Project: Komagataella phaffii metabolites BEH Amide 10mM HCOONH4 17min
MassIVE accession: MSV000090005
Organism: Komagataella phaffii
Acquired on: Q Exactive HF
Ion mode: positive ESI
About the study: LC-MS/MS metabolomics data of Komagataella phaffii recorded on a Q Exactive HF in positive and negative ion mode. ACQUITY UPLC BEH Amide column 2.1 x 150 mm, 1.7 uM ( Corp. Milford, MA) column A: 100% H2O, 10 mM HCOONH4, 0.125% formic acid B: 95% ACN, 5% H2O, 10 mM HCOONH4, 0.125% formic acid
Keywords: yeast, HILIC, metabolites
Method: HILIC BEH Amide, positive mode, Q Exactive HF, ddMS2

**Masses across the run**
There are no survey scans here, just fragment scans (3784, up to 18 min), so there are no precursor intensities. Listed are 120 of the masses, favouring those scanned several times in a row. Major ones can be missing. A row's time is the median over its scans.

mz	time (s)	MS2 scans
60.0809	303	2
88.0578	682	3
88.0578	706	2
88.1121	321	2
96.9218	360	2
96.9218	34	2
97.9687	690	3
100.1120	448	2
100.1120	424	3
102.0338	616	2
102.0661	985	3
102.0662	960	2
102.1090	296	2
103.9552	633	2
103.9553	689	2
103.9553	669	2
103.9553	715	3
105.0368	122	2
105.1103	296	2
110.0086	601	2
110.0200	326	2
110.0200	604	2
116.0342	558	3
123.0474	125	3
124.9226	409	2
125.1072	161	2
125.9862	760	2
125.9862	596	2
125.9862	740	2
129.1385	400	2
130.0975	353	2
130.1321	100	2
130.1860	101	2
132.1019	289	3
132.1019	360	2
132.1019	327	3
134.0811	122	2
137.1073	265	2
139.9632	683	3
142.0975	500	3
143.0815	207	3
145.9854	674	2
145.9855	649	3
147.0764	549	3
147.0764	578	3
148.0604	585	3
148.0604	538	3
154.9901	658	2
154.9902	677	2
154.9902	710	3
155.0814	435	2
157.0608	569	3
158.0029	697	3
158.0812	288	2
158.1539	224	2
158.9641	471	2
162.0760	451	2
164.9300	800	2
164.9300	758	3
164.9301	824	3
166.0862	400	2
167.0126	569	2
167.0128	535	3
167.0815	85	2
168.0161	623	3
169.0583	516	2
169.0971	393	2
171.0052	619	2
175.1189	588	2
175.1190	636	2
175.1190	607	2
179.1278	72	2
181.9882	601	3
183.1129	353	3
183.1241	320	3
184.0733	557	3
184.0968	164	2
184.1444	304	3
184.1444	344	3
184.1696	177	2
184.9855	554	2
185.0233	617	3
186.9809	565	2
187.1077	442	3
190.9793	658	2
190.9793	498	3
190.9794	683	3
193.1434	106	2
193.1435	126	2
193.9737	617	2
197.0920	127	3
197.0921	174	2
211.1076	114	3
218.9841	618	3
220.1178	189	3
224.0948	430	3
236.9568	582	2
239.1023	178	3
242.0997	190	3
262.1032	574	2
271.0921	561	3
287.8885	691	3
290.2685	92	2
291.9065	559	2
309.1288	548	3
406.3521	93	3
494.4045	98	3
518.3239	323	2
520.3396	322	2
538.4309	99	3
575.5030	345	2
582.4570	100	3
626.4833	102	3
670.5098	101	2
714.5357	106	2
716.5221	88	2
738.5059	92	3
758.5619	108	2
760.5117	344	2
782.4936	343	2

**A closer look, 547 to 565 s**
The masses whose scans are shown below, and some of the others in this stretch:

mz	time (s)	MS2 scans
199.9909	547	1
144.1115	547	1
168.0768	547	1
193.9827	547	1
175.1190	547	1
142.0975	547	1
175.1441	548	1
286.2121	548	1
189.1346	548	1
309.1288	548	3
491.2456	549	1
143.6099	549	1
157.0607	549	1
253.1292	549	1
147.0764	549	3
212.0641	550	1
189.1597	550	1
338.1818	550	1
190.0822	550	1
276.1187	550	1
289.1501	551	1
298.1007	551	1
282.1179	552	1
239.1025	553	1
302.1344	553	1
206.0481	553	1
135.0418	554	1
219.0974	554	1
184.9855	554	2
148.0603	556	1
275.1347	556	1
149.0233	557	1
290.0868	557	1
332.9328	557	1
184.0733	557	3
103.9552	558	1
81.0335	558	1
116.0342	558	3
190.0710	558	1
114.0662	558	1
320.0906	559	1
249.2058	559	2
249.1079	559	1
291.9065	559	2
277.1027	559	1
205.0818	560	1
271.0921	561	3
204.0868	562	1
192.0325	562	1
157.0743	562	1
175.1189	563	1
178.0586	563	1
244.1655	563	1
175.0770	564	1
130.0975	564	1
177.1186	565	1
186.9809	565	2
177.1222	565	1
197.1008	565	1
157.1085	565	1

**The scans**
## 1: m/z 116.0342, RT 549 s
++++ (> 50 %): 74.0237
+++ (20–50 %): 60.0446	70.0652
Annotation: The ion is C4H6NO3+. Estimated probability 1.00.
Peak formulas, by exact mass: 74.0237: C2H4NO2+ loss of C2H2O; 60.0446: C2H6NO+ loss of C2O2
Ranked candidates for C4H5NO3 [M+H]+: 3-aminooxolane-2,5-dione, NC1CC(=O)OC1=O 0.11; 4-oxoazetidine-2-carboxylic acid, O=C1CC(C(=O)O)N1 0.05; something else 0.84

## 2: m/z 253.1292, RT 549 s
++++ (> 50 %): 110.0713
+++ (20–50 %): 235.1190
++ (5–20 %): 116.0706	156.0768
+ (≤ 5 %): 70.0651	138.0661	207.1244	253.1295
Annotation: [M+H]+ of C11H16N4O3; a weak lead is Histidylproline, NC(Cc1c[nH]cn1)C(=O)N1CCCC1C(=O)O or something close to it. Estimated probability 0.54. Class: Carboxylic acids and derivatives.
Peak formulas, by exact mass: 253.1295: C11H17N4O3+ (precursor); 235.1190: C11H15N4O2+ loss of H2O; 156.0768: C6H10N3O2+ loss of C5H7NO; 138.0661: C6H8N3O+ loss of C5H9NO2; 116.0706: C5H10NO2+ loss of C6H7N3O; 110.0713: C5H8N3+ loss of C6H9NO3; 70.0651: C4H8N+ loss of C7H9N3O3

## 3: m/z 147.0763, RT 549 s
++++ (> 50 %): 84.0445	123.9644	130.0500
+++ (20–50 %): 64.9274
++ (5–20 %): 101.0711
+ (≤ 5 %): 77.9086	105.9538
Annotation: The ion is C5H11N2O3+. Estimated probability 1.00. Class: Carboxylic acids and derivatives.
Peak formulas, by exact mass: 130.0500: C5H8NO3+ loss of NH3; 101.0711: C4H9N2O+ loss of CH2O2; 84.0445: C4H6NO+ loss of CH5NO2

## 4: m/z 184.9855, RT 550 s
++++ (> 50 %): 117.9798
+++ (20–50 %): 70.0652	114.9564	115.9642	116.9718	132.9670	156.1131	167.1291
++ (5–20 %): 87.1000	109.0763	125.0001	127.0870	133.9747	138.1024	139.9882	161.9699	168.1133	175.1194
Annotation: Reads as inorganic or metal-containing ion. A better scan would help confirm this. Estimated probability 0.78.

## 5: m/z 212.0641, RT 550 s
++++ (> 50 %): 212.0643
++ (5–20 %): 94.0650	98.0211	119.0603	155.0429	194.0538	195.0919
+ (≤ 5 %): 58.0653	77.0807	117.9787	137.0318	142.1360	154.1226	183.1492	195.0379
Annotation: The ion is C6H11N3NaO4+. Estimated probability 0.96. Class: Carboxylic acids and derivatives.
Peak formulas, by exact mass: 212.0643: C6H11N3NaO4+ (precursor); 195.0379: C6H8N2NaO4+ loss of NH3; 194.0538: C6H9N3NaO3+ loss of H2O; 155.0429: C4H8N2NaO3+ loss of C2H3NO; 137.0318: C4H6N2NaO2+ loss of C2H5NO2; 98.0211: C2H5NNaO2+ loss of C4H6N2O2; 94.0650: C6H8N+ loss of H3N2NaO4; 58.0653: C3H8N+ loss of C3H3N2NaO4

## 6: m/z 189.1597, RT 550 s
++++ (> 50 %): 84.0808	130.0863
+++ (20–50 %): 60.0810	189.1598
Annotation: The ion is C9H21N2O2+. Estimated probability 1.00. Class: Carboxylic acids and derivatives.
Peak formulas, by exact mass: 189.1598: C9H21N2O2+ (precursor); 130.0863: C6H12NO2+ loss of C3H9N; 84.0808: C5H10N+ loss of C4H11NO2; 60.0810: C3H10N+ loss of C6H11NO2

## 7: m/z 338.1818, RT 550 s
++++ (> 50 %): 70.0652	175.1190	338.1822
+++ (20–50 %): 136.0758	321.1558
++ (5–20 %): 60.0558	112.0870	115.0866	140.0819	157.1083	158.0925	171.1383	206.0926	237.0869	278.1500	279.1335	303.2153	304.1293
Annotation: [M+H]+ of C15H23N5O4; probably Kyotorphin, N=C(N)NCCCC(NC(=O)C(N)Cc1ccc(O)cc1)C(=O)O or a near isomer. Estimated probability 0.79. Class: Carboxylic acids and derivatives.
Peak formulas, by exact mass: 338.1822: C15H24N5O4+ (precursor); 321.1558: C15H21N4O4+ loss of NH3; 279.1335: C14H19N2O4+ loss of CH5N3; 278.1500: C14H20N3O3+ loss of CH4N2O; 237.0869: C11H13N2O4+ loss of C4H11N3; 206.0926: C10H12N3O2+ loss of C5H12N2O2; 175.1190: C6H15N4O2+ loss of C9H9NO2; 171.1383: C10H19O2+ loss of C5H5N5O2; 158.0925: C6H12N3O2+ loss of C9H12N2O2; 157.1083: C6H13N4O+ loss of C9H11NO3; 140.0819: C6H10N3O+ loss of C9H14N2O3; 136.0758: C8H10NO+; 115.0866: C5H11N2O+; 112.0870: C5H10N3+; 70.0652: C4H8N+

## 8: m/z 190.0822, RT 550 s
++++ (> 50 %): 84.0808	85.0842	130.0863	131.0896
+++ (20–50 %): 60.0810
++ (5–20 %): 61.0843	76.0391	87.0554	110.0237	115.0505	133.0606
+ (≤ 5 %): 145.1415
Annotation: The ion is C6H12N3O4+. This ion alone may not settle the call.

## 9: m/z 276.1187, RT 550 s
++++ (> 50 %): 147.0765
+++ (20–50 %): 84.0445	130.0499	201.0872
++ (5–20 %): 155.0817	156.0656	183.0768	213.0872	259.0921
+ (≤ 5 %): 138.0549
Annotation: The ion is C10H18N3O6+. Estimated probability 1.00. Class: Carboxylic acids and derivatives.
Peak formulas, by exact mass: 259.0921: C10H15N2O6+ loss of NH3; 213.0872: C9H13N2O4+ loss of CH5NO2; 201.0872: C8H13N2O4+ loss of C2H5NO2; 183.0768: C8H11N2O3+ loss of C2H7NO3; 156.0656: C7H10NO3+ loss of C3H8N2O3; 155.0817: C7H11N2O2+ loss of C3H7NO4; 147.0765: C5H11N2O3+ loss of C5H7NO3; 138.0549: C7H8NO2+ loss of C3H10N2O4; 130.0499: C5H8NO3+ loss of C5H10N2O3; 84.0445: C4H6NO+ loss of C6H12N2O5

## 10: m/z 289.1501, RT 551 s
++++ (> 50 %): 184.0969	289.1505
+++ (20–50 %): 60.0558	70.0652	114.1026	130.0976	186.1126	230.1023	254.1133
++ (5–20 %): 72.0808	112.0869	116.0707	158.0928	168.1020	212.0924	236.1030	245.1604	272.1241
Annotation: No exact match. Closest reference: Octopine, CC(NC(CCCN=C(N)N)C(=O)O)C(=O)O ([M+H]+ 247.1401), shifted by +42.0106 (+C2H2O). So [M+H]+ of C11H20N4O5. The link is tentative.
Peak formulas, by exact mass: 289.1505: C11H21N4O5+ (precursor); 272.1241: C11H18N3O5+ loss of NH3; 230.1023: C10H16NO5+ loss of CH5N3; 186.1126: C9H16NO3+ loss of C2H5N3O2; 184.0969: C9H14NO3+ loss of C2H7N3O2; 158.0928: C6H12N3O2+ loss of C5H9NO3; 130.0976: C5H12N3O+ loss of C6H9NO4; 116.0707: C5H10NO2+ loss of C6H11N3O3; 114.1026: C5H12N3+ loss of C6H9NO5; 112.0869: C5H10N3+ loss of C6H11NO5; 72.0808: C4H10N+; 70.0652: C4H8N+

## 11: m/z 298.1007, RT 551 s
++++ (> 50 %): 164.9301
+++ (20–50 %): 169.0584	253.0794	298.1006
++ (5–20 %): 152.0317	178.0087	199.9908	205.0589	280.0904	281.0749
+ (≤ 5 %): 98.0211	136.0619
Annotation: Likely formula C10H17N3O6 ([M+Na]+, ion C10H17N3NaO6+). Estimated probability 0.76. Class: Carboxylic acids and derivatives.
Peak formulas, by exact mass: 298.1006: C10H17N3NaO6+ (precursor); 281.0749: C10H14N2NaO6+ loss of NH3; 280.0904: C10H15N3NaO5+ loss of H2O; 253.0794: C9H14N2NaO5+ loss of CH3NO; 205.0589: C8H10N2NaO3+ loss of C2H7NO3; 199.9908: C3H3N3NaO6+ loss of C7H14; 178.0087: C3H4N3O6+ loss of C7H13Na; 169.0584: C5H10N2NaO3+ loss of C5H7NO3; 152.0317: C5H7NNaO3+ loss of C5H10N2O3
Ranked candidates for C10H17N3O6 [M+Na]+: gamma-Glutamylglutamine, NC(=O)CCC(NC(=O)CCC(N)C(=O)O)C(=O)O 0.29; glutamyl-gamma-glutamate, NC(CCC(=O)NC(=O)C(N)CCC(=O)O)C(=O)O 0.06; GEQ dipeptide, NC(CCC(=O)NC(=O)CCC(N)C(=O)O)C(=O)O 0.04; something else 0.61

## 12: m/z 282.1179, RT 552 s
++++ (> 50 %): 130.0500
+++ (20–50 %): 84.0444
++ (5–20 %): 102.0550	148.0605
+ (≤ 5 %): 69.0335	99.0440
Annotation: Likely formula C10H19NO8 ([M+H]+, ion C10H20NO8+). Estimated probability 0.98. Class: Carboxylic acids and derivatives.
Peak formulas, by exact mass: 148.0605: C5H10NO4+ loss of C5H10O4; 130.0500: C5H8NO3+ loss of C5H12O5; 102.0550: C4H8NO2+ loss of C6H12O6; 99.0440: C5H7O2+ loss of C5H13NO6; 84.0444: C4H6NO+ loss of C6H14O7
Ranked candidates for C10H19NO8 [M+H]+: NC(CCC(=O)OCC(O)C(O)C(O)CO)C(=O)O (in silico) 0.13; NC(CCC(=O)O)C(=O)OCC(O)C(O)C(O)CO (in silico) 0.04; something else 0.83

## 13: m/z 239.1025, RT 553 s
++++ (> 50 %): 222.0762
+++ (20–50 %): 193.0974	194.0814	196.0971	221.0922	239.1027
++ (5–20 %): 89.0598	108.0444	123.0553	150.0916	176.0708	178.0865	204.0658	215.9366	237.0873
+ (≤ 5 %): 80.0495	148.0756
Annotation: The ion is C11H15N2O4+. Estimated probability 0.99.
Peak formulas, by exact mass: 239.1027: C11H15N2O4+ (precursor); 222.0762: C11H12NO4+ loss of NH3; 221.0922: C11H13N2O3+ loss of H2O; 204.0658: C11H10NO3+ loss of H2O + NH3; 196.0971: C10H14NO3+ loss of HNCO; 194.0814: C10H12NO3+ loss of CH3NO; 193.0974: C10H13N2O2+ loss of CH2O2; 178.0865: C10H12NO2+ loss of CH3NO2; 176.0708: C10H10NO2+ loss of CH5NO2; 150.0916: C9H12NO+ loss of C2H3NO3; 123.0553: C6H7N2O+ loss of C5H8O3; 108.0444: C6H6NO+ loss of C5H9NO3; 89.0598: C4H9O2+ loss of C7H6N2O2

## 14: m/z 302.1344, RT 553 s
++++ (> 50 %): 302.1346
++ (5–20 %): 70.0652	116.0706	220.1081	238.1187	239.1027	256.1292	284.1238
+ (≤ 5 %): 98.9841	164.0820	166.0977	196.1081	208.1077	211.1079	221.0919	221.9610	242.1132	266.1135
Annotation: Likely formula C12H19N3O6 ([M+H]+, ion C12H20N3O6+). Estimated probability 0.93.
Peak formulas, by exact mass: 302.1346: C12H20N3O6+ (precursor); 284.1238: C12H18N3O5+ loss of H2O; 266.1135: C12H16N3O4+ loss of 2 H2O; 256.1292: C11H18N3O4+ loss of CH2O2; 242.1132: C10H16N3O4+ loss of C2H4O2; 239.1027: C11H15N2O4+ loss of CH5NO2; 238.1187: C11H16N3O3+ loss of CH2O2 + H2O; 221.0919: C11H13N2O3+; 220.1081: C11H14N3O2+; 211.1079: C10H15N2O3+ loss of C2H5NO3; 208.1077: C10H14N3O2+ loss of C2H6O4; 196.1081: C9H14N3O2+ loss of C3H6O4; 166.0977: C8H12N3O+ loss of C4H8O5; 164.0820: C8H10N3O+ loss of C4H10O5; 116.0706: C5H10NO2+ loss of C7H10N2O4; 70.0652: C4H8N+

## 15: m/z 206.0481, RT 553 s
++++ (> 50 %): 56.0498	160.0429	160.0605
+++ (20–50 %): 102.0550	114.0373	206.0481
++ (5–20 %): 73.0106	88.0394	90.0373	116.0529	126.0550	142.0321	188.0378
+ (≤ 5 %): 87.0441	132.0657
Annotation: Likely formula C7H11NO4S ([M+H]+, ion C7H12NO4S+). Estimated probability 0.96. Class: Carboxylic acids and derivatives.
Peak formulas, by exact mass: 206.0481: C7H12NO4S+ (precursor); 188.0378: C7H10NO3S+ loss of H2O; 160.0605: C6H10NO4+ loss of CH2S; 160.0429: C6H10NO2S+ loss of CH2O2; 142.0321: C6H8NOS+ loss of CH2O2 + H2O; 132.0657: C5H10NO3+ loss of C2H2OS; 126.0550: C6H8NO2+ loss of CH4O2S; 116.0529: C5H10NS+ loss of C2H2O4; 114.0373: C5H8NS+ loss of C2H4O4; 102.0550: C4H8NO2+ loss of C3H4O2S; 90.0373: C3H8NS+ loss of C4H4O4; 88.0394: C3H6NO2+ loss of C4H6O2S; 73.0106: C3H5S+ loss of C4H7NO4; 56.0498: C3H6N+ loss of C4H6O4S
Ranked candidates for C7H11NO4S [M+H]+: CC1(C(=O)O)NC(C(=O)O)CCS1 (in silico) 0.16; 1,4-thiazepane-3,5-dicarboxylic acid, O=C(O)C1CCSCC(C(=O)O)N1 0.16; 2-ethyl-1,3-thiazolidine-2,4-dicarboxylic acid, CCC1(C(=O)O)NC(C(=O)O)CS1 0.04; something else 0.64

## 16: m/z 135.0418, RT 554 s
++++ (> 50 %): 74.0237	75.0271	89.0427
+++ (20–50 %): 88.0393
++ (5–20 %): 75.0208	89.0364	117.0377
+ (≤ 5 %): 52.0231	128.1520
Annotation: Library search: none. No confident formula. Precursor loses CH2O2 to 89.0364, C2H4O2 to 75.0208. Fragments with one fitting formula: 88.0393 C3H6NO2+, 74.0237 C2H4NO2+.

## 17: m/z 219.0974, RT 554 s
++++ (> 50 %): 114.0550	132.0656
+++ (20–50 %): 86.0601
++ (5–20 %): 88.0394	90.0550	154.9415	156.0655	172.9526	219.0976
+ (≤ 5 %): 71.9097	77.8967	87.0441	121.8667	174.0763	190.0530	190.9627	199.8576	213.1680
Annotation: Likely formula C8H14N2O5 ([M+H]+, ion C8H15N2O5+). Estimated probability 0.83. Class: Carboxylic acids and derivatives.
Peak formulas, by exact mass: 219.0976: C8H15N2O5+ (precursor); 174.0763: C7H12NO4+ loss of CH3NO; 156.0655: C7H10NO3+ loss of CH5NO2; 132.0656: C5H10NO3+ loss of C3H5NO2; 114.0550: C5H8NO2+ loss of C3H7NO3; 90.0550: C3H8NO2+ loss of C5H7NO3; 88.0394: C3H6NO2+ loss of C5H9NO3; 87.0441: C4H7O2+ loss of C4H8N2O3; 86.0601: C4H8NO+ loss of C4H7NO4

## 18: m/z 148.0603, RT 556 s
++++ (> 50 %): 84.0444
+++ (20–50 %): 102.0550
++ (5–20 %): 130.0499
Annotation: [M+H]+, C5H9NO4, NC(CCC(=O)O)C(=O)O, glutamic acid [level 2] Stereochemistry is not determined. Compound class: Carboxylic acids and derivatives.
Peak formulas, by exact mass: 130.0499: C5H8NO3+ loss of H2O; 102.0550: C4H8NO2+ loss of CH2O2; 84.0444: C4H6NO+ loss of CH2O2 + H2O

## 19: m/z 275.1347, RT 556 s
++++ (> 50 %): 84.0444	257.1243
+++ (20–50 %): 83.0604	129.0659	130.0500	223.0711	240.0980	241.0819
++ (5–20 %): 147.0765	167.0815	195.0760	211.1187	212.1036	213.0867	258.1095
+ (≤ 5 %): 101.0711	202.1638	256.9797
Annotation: [M+H]+ of C10H18N4O5; a weak lead is H-Gln-Gln-OH, NC(=O)CCC(N)C(=O)NC(CCC(N)=O)C(=O)O or something close to it. Estimated probability 0.50. Class: Carboxylic acids and derivatives.
Peak formulas, by exact mass: 257.1243: C10H17N4O4+ loss of H2O; 240.0980: C10H14N3O4+ loss of H2O + NH3; 213.0867: C9H13N2O4+ loss of CH6N2O; 212.1036: C9H14N3O3+ loss of CH5NO2; 211.1187: C9H15N4O2+ loss of CH2O2 + H2O; 195.0760: C9H11N2O3+; 167.0815: C8H11N2O2+ loss of C2H8N2O3; 147.0765: C5H11N2O3+ loss of C5H8N2O2; 130.0500: C5H8NO3+ loss of C5H11N3O2; 129.0659: C5H9N2O2+ loss of C5H10N2O3; 101.0711: C4H9N2O+ loss of C6H10N2O4; 84.0444: C4H6NO+ loss of C6H13N3O4; 83.0604: C4H7N2+ loss of C6H12N2O5
Ranked candidates for C10H18N4O5 [M+H]+: H-Gln-Gln-OH, NC(=O)CCC(N)C(=O)NC(CCC(N)=O)C(=O)O 0.42; something else 0.58

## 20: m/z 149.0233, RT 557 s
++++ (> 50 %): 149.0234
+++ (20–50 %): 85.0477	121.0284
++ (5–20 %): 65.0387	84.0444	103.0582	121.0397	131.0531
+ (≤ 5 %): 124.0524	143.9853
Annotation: The ion is C8H5O3+.

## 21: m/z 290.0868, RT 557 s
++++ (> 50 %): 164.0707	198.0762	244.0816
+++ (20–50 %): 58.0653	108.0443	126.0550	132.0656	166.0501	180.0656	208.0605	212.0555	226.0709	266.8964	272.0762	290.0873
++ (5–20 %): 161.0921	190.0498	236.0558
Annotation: The ion is C11H16NO8+. Estimated probability 0.99. Class: Carboxylic acids and derivatives.
Peak formulas, by exact mass: 290.0873: C11H16NO8+ (precursor); 272.0762: C11H14NO7+ loss of H2O; 244.0816: C10H14NO6+ loss of CH2O2; 236.0558: C11H10NO5+ loss of 3 H2O; 226.0709: C10H12NO5+ loss of CH2O2 + H2O; 212.0555: C9H10NO5+ loss of C2H6O3; 208.0605: C10H10NO4+; 198.0762: C9H12NO4+ loss of C2H4O4; 190.0498: C10H8NO3+; 180.0656: C9H10NO3+ loss of C2H6O5; 166.0501: C8H8NO3+ loss of C3H8O5; 164.0707: C9H10NO2+ loss of C2H6O6; 132.0656: C5H10NO3+ loss of C6H6O5; 126.0550: C6H8NO2+ loss of C5H8O6; 108.0443: C6H6NO+ loss of C5H10O7; 58.0653: C3H8N+

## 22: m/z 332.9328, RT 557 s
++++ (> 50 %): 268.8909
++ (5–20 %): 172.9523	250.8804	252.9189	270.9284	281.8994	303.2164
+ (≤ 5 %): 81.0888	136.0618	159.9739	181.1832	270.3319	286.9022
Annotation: Reads as inorganic or metal-containing ion. Estimated probability 0.80.

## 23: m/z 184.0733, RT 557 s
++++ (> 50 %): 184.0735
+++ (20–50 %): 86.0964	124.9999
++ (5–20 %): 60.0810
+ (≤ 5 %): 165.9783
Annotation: The ion is C5H15NO4P+. Estimated probability 1.00.
Peak formulas, by exact mass: 184.0735: C5H15NO4P+ (precursor); 124.9999: C2H6O4P+ loss of C3H9N; 86.0964: C5H12N+ loss of H3PO4; 60.0810: C3H10N+ loss of C2H5O4P

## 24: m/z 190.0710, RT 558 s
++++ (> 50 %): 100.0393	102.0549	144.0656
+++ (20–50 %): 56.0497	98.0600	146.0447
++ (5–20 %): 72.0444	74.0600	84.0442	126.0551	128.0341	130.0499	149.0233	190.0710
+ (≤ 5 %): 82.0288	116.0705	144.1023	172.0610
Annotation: Likely formula C7H11NO5 ([M+H]+, ion C7H12NO5+). Estimated probability 0.90. Class: Carboxylic acids and derivatives.
Peak formulas, by exact mass: 190.0710: C7H12NO5+ (precursor); 172.0610: C7H10NO4+ loss of H2O; 146.0447: C5H8NO4+ loss of C2H4O; 144.0656: C6H10NO3+ loss of CH2O2; 130.0499: C5H8NO3+ loss of C2H4O2; 128.0341: C5H6NO3+ loss of C2H6O2; 126.0551: C6H8NO2+ loss of CH2O2 + H2O; 102.0549: C4H8NO2+ loss of C3H4O3; 100.0393: C4H6NO2+ loss of C3H6O3; 98.0600: C5H8NO+ loss of C2H4O4; 84.0442: C4H6NO+ loss of C3H6O4; 82.0288: C4H4NO+ loss of C3H8O4; 74.0600: C3H8NO+ loss of C4H4O4; 72.0444: C3H6NO+ loss of C4H6O4; 56.0497: C3H6N+ loss of C4H6O5

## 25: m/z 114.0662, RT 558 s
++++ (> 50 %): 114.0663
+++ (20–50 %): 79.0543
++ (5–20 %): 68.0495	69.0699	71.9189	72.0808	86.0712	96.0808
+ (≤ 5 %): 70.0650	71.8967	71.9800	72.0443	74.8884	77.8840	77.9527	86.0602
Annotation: Likely formula C4H7N3O ([M+H]+, ion C4H8N3O+).

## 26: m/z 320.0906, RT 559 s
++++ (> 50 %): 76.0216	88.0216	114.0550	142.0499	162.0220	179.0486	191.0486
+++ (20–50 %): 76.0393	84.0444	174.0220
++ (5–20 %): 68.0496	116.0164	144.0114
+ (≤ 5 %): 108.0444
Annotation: Likely formula C11H17N3O6S ([M+H]+, ion C11H18N3O6S+). Estimated probability 0.86. Class: Carboxylic acids and derivatives.
Peak formulas, by exact mass: 191.0486: C6H11N2O3S+ loss of C5H7NO3; 179.0486: C5H11N2O3S+ loss of C6H7NO3; 174.0220: C6H8NO3S+ loss of C5H10N2O3; 162.0220: C5H8NO3S+ loss of C6H10N2O3; 144.0114: C5H6NO2S+ loss of C6H12N2O4; 142.0499: C6H8NO3+ loss of C5H10N2O3S; 116.0164: C4H6NOS+; 114.0550: C5H8NO2+; 88.0216: C3H6NS+; 84.0444: C4H6NO+; 76.0393: C2H6NO2+; 76.0216: C2H6NS+; 68.0496: C4H6N+
Ranked candidates for C11H17N3O6S [M+H]+: NC(CSCN1C(=O)CCC1C(=O)O)C(=O)NCC(=O)O 0.19; something else 0.81

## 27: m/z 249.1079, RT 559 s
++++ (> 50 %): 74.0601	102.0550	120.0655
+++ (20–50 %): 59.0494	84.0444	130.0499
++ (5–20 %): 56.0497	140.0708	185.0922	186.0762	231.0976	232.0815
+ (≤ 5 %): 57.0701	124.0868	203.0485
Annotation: [M+H]+ of C9H16N2O6, probably gamma-glutamylthreonine, CC(O)C(NC(=O)CCC(N)C(=O)O)C(=O)O. Estimated probability 0.77. Class: Carboxylic acids and derivatives.
Peak formulas, by exact mass: 232.0815: C9H14NO6+ loss of NH3; 231.0976: C9H15N2O5+ loss of H2O; 186.0762: C8H12NO4+ loss of CH5NO2; 185.0922: C8H13N2O3+ loss of CH2O2 + H2O; 140.0708: C7H10NO2+ loss of C2H7NO4; 130.0499: C5H8NO3+ loss of C4H9NO3; 120.0655: C4H10NO3+ loss of C5H7NO3; 102.0550: C4H8NO2+ loss of C5H9NO4; 84.0444: C4H6NO+ loss of C5H11NO5; 74.0601: C3H8NO+ loss of C6H9NO5; 59.0494: C3H7O+ loss of C6H10N2O5; 57.0701: C4H9+ loss of C5H8N2O6; 56.0497: C3H6N+ loss of C6H11NO6
Ranked candidates for C9H16N2O6 [M+H]+: gamma-glutamylthreonine, CC(O)C(NC(=O)CCC(N)C(=O)O)C(=O)O 0.77; something else 0.23

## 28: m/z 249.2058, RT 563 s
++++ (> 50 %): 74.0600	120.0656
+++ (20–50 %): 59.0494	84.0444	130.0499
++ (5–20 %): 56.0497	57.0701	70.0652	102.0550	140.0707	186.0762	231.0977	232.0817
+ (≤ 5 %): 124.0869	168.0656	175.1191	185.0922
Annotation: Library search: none. No confident formula. Fragments with one fitting formula: 70.0652 C4H8N+, 59.0494 C3H7O+, 57.0701 C4H9+, 56.0497 C3H6N+.

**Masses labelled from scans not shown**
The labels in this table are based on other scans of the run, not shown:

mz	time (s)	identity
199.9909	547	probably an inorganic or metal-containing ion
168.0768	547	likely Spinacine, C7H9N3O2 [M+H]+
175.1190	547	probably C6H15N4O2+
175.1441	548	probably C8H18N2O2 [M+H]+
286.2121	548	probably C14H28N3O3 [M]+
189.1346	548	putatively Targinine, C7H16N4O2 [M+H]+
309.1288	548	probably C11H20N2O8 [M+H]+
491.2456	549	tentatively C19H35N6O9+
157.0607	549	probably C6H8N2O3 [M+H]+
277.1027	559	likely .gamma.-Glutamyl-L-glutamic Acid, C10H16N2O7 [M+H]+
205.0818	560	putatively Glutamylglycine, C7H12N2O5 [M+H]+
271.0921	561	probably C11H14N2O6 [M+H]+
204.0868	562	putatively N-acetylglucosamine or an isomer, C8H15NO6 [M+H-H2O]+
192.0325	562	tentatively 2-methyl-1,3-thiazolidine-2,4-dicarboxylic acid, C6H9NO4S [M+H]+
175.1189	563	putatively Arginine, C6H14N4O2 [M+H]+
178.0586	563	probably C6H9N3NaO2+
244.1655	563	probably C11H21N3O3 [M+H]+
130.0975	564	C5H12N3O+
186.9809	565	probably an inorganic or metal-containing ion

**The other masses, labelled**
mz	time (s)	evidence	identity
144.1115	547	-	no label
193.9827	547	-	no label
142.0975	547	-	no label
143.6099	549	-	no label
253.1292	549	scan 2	tentatively Histidylproline or an isomer, C11H16N4O3 [M+H]+
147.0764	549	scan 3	C5H11N2O3+
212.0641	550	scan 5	C6H11N3NaO4+
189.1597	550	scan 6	C9H21N2O2+
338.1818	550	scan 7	likely Kyotorphin or an isomer, C15H23N5O4 [M+H]+
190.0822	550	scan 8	probably C6H12N3O4+
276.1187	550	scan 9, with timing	probably [M+H]+ of the molecule that gives 298.1007 (C10H17N3O6)
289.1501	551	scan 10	probably C11H20N4O5 [M+H]+
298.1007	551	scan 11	probably C10H17N3O6 [M+Na]+
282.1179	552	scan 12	probably C10H19NO8 [M+H]+
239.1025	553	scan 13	C11H15N2O4+
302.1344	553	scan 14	probably C12H19N3O6 [M+H]+
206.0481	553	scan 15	probably C7H11NO4S [M+H]+
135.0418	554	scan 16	no label
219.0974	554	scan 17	probably C8H14N2O5 [M+H]+
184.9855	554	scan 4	probably an inorganic or metal-containing ion
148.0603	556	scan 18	putatively glutamic acid, C5H9NO4 [M+H]+
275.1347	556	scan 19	tentatively H-Gln-Gln-OH or an isomer, C10H18N4O5 [M+H]+
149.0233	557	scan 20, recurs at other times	probably C8H5O3+ (perhaps background, or a peak's tail)
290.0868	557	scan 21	C11H16NO8+
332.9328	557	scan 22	probably an inorganic or metal-containing ion
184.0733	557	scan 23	C5H15NO4P+
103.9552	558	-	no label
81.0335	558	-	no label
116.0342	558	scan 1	C4H6NO3+
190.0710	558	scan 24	probably C7H11NO5 [M+H]+
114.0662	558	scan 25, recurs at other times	probably C4H7N3O [M+H]+ (perhaps background, or a peak's tail)
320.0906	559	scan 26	probably C11H17N3O6S [M+H]+
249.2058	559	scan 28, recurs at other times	no label (perhaps background, or a peak's tail)
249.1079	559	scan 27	likely gamma-glutamylthreonine, C9H16N2O6 [M+H]+
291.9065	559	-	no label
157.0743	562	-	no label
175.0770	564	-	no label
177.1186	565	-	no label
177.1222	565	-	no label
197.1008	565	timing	probably [M+Na]+ of the molecule that gives 175.1189 (putatively Arginine)
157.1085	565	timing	probably [M+H-H2O]+ of the molecule that gives 175.1189 (putatively Arginine)

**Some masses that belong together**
- At 551 s, 2 masses probably come from one molecule, C10H17N3O6: 298.1007 [M+Na]+ and 276.1187 [M+H]+.
- At 563 s, 3 masses probably come from one molecule, putatively Arginine (C6H14N4O2): 175.1189 [M+H]+, 197.1008 [M+Na]+ and 157.1085 [M+H-H2O]+.